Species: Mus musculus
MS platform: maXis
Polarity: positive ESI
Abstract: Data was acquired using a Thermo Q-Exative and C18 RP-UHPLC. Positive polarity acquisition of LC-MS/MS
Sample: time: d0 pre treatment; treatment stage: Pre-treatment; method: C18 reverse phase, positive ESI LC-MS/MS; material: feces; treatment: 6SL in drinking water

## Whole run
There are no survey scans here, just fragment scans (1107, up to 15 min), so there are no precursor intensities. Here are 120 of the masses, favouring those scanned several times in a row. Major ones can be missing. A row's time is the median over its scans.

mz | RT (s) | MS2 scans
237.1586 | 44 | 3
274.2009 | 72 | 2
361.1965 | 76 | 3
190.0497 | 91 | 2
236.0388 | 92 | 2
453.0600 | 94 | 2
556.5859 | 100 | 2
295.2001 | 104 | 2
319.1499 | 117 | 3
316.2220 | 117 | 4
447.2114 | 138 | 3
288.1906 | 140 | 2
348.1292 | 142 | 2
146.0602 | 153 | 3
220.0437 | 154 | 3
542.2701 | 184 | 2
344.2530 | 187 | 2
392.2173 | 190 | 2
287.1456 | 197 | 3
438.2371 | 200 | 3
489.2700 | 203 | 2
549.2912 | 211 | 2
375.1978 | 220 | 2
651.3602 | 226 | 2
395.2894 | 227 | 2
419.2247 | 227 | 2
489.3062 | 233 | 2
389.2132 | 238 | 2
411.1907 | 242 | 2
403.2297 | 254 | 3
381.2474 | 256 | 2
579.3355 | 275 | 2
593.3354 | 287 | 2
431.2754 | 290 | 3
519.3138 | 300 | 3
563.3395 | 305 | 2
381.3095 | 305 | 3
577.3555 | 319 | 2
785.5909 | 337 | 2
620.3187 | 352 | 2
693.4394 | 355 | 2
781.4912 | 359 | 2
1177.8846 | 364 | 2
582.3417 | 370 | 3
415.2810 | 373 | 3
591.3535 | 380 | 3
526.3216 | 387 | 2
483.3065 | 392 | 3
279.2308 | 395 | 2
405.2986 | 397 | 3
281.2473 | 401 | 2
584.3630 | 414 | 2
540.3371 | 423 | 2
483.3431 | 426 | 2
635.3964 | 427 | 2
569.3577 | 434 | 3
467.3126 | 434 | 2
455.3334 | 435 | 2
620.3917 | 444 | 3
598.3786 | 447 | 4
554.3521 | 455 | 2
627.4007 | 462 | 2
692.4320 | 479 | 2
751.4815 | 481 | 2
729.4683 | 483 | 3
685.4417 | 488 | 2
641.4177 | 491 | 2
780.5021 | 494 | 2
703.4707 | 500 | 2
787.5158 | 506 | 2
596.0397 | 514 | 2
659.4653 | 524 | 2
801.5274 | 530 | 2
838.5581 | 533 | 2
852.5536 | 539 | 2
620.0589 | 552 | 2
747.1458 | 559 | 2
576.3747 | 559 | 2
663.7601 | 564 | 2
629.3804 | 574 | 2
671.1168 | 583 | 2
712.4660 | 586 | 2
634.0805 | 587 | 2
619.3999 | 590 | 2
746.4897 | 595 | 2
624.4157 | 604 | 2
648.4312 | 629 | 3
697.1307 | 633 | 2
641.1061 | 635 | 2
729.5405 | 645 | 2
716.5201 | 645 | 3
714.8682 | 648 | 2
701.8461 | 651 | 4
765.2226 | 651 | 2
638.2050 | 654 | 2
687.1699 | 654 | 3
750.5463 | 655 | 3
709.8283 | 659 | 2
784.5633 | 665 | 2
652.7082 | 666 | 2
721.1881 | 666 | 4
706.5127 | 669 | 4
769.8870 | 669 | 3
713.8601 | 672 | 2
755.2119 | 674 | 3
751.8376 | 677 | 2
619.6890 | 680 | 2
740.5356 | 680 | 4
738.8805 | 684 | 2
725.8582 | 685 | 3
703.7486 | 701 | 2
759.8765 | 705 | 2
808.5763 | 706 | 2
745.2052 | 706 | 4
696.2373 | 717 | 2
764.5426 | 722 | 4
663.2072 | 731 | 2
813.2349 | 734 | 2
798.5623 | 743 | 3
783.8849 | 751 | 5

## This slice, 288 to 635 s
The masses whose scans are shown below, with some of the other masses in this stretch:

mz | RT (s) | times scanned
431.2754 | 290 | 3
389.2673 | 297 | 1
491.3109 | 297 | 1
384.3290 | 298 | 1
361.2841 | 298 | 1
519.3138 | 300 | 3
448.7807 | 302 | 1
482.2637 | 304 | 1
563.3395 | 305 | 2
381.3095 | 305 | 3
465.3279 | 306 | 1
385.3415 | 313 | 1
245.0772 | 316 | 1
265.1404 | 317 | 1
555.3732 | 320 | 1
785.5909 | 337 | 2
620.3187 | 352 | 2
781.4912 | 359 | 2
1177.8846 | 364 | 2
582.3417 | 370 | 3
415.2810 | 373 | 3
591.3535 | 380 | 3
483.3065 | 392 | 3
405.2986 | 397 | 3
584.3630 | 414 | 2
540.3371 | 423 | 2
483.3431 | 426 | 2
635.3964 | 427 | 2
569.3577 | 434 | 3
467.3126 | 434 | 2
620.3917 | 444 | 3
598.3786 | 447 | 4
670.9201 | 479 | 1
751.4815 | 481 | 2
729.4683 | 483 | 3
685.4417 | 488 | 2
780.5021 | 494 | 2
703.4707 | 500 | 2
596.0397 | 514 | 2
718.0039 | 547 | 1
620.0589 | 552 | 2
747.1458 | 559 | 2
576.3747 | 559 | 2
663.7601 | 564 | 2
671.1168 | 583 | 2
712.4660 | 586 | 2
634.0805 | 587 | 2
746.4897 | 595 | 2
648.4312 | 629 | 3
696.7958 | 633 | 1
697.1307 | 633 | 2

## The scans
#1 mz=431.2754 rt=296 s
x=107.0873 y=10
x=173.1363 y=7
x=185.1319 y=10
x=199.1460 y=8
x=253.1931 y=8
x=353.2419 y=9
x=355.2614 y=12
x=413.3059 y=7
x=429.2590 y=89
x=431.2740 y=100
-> Ion formula C24H40NaO5+; adduct and structure open.

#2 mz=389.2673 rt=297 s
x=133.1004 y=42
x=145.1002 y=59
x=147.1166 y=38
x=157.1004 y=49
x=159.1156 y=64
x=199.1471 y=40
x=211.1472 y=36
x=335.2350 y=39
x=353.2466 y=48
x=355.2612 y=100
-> Ion formula C24H37O4+; adduct and structure open. Class: Steroids and steroid derivatives.
Peak assignments:
  133.1004 C10H13+
  145.1002 C11H13+
  147.1166 C11H15+
  157.1004 C12H13+
  159.1156 C12H15+
  199.1471 C15H19+
  211.1472 C16H19+
  335.2350 C24H31O+
  353.2466 C24H33O2+

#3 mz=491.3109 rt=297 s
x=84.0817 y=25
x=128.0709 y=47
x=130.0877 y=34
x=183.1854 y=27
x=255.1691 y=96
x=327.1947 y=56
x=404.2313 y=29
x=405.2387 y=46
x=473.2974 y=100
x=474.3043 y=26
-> Best ion formula, uncertain: C27H43N2O6+. This scan alone may not settle the call.

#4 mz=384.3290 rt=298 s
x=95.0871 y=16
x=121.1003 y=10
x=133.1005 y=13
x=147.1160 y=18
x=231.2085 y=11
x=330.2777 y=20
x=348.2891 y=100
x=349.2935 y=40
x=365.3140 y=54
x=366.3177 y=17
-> Low-mass fragments fit 147.1160 C11H15+, 133.1005 C10H13+, 121.1003 C9H13+.

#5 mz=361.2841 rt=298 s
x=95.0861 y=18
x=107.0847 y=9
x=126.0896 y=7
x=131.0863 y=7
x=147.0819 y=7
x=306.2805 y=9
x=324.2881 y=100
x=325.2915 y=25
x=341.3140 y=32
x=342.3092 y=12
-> Ion formula C22H37N2O2+; adduct and structure open. This scan alone may not settle the call. Some main peaks are unassigned, so the spectrum may be mixed.

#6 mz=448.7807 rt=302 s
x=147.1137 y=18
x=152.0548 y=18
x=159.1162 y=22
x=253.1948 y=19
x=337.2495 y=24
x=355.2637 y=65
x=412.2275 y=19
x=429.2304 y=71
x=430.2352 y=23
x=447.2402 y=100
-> Low-mass fragments fit 159.1162 C12H15+.

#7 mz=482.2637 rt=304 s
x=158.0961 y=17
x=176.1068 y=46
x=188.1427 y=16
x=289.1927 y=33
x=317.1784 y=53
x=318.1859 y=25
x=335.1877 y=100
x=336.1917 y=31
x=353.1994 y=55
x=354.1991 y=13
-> Low-mass fragments fit 158.0961 C11H12N+.

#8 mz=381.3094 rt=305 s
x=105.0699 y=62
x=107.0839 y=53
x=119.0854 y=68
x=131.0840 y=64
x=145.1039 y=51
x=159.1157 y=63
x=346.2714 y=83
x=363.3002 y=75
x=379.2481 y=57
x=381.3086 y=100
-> Best ion formula, uncertain: C22H41N2O3+. This scan alone may not settle the call.

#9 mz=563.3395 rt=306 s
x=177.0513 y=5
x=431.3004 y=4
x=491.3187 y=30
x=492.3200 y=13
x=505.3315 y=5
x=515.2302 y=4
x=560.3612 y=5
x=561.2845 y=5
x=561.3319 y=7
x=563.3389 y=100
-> Best ion formula, uncertain: C27H48N4NaO7+. This scan alone may not settle the call.
Peak assignments:
  177.0513 C8H10NaO3+
  491.3187 C24H44N4NaO5+

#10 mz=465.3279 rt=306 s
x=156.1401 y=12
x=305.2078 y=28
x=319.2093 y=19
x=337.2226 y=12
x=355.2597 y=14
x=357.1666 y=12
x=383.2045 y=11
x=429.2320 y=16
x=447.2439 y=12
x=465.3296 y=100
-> No confident match or formula.

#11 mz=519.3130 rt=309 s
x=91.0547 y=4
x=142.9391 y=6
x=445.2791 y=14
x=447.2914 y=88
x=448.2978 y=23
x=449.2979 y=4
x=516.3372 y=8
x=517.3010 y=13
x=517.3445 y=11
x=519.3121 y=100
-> Likely formula C24H48O10 ([M+Na]+, ion C24H48NaO10+). Class: Carboxylic acids and derivatives. This scan alone may not settle the call.
Structure candidates for C24H48O10 [M+Na]+, most likely first:
  0.16 CC(O)COC(C)COC(C)COC(C)COC(C)COC(C)COC(C)COCCC(=O)O
  0.03 CC(O)COC(C)COC(C)COC(C)COC(C)COC(C)COC(C)COC(C)C(=O)O (in silico)
  0.81 other
Peak assignments:
  91.0547 C7H7+
  445.2791 C23H41O8+
  447.2914 C21H44NaO8+
  519.3121 precursor

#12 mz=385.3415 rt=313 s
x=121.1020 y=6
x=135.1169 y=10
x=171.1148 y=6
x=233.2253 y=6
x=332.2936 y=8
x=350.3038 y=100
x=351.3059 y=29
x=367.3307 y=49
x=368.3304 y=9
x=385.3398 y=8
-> Best ion formula, uncertain: C22H45N2O3+. This scan alone may not settle the call.
Peak assignments:
  135.1169 C10H15+
  332.2936 C22H38NO+
  350.3038 C22H40NO2+
  367.3307 C22H43N2O2+
  385.3398 precursor

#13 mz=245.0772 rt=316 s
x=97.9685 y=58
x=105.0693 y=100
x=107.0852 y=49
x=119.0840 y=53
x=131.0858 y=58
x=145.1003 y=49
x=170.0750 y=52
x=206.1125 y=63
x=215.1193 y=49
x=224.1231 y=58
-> Best ion formula, uncertain: C12H14NaO4+. This scan alone may not settle the call. Some main peaks are unassigned, so the spectrum may be mixed.

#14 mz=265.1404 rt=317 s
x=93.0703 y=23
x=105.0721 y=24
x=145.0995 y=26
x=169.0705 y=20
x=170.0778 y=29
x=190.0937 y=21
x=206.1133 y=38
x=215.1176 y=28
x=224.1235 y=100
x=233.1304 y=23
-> No annotation.

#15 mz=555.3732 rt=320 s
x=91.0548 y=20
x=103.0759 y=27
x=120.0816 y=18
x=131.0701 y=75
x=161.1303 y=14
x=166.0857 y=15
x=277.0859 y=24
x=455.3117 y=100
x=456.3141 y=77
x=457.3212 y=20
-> Low-mass fragments fit 131.0701 C6H11O3+.

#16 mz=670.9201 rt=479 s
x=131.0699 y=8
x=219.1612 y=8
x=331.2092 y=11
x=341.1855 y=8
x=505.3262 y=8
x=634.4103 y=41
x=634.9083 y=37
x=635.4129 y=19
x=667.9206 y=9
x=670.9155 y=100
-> Low-mass fragments fit 131.0699 C6H11O3+.

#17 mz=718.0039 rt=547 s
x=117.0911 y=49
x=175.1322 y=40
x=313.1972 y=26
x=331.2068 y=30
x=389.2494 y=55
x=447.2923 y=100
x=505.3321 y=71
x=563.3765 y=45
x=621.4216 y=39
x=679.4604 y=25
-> Low-mass fragments fit 117.0911 C6H13O2+.

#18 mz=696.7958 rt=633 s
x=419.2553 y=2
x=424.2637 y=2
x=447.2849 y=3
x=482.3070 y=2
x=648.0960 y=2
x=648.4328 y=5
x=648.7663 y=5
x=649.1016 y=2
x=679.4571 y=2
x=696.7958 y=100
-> No annotation.

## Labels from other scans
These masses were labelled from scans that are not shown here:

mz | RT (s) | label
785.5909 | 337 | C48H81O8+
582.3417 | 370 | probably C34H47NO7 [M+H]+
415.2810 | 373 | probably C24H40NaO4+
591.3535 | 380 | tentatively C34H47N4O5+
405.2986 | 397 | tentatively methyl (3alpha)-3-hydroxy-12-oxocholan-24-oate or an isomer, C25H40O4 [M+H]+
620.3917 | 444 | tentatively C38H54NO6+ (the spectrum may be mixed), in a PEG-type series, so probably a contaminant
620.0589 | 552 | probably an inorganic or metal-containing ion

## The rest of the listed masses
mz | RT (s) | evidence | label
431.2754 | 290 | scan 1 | probably C24H40NaO5+
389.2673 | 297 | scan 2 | C24H37O4+
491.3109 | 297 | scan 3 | tentatively C27H43N2O6+
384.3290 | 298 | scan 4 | unassigned
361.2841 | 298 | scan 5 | probably C22H37N2O2+ (the spectrum may be mixed)
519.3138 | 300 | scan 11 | probably C24H48O10 [M+Na]+
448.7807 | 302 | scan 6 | unassigned
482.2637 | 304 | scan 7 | unassigned
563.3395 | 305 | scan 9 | tentatively C27H48N4NaO7+
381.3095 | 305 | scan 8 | tentatively C22H41N2O3+
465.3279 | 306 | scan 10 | unassigned
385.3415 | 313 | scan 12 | tentatively C22H45N2O3+
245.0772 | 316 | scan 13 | tentatively C12H14NaO4+ (the spectrum may be mixed)
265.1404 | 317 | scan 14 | unassigned
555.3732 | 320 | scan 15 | unassigned
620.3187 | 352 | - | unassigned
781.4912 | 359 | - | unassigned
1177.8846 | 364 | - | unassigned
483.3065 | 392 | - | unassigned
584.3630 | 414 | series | likely a PEG-type polymer or detergent, in a series with steps of C2H4O
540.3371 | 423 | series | likely a PEG-type polymer or detergent, in a series with steps of C2H4O
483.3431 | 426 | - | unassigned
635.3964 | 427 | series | likely a PEG-type polymer or detergent, in a series with steps of C2H4O
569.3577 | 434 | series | likely a PEG-type polymer or detergent, in a series with steps of C2H4O
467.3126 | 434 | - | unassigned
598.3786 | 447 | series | likely a PEG-type polymer or detergent, in a series with steps of C2H4O
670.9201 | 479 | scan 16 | unassigned
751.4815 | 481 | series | likely a PEG-type polymer or detergent, in a series with steps of C2H4O
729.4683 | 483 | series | likely a PEG-type polymer or detergent, in a series with steps of C2H4O
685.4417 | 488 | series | likely a PEG-type polymer or detergent, in a series with steps of C2H4O
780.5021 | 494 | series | likely a PEG-type polymer or detergent, in a series with steps of C2H4O
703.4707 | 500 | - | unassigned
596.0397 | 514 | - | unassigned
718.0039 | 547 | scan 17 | unassigned
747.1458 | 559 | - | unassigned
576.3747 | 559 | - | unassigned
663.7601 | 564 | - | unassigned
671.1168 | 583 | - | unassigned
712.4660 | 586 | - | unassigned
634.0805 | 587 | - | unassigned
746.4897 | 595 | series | likely a PEG-type polymer or detergent, in a series with steps of C2H4O
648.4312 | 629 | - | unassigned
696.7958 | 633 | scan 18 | unassigned
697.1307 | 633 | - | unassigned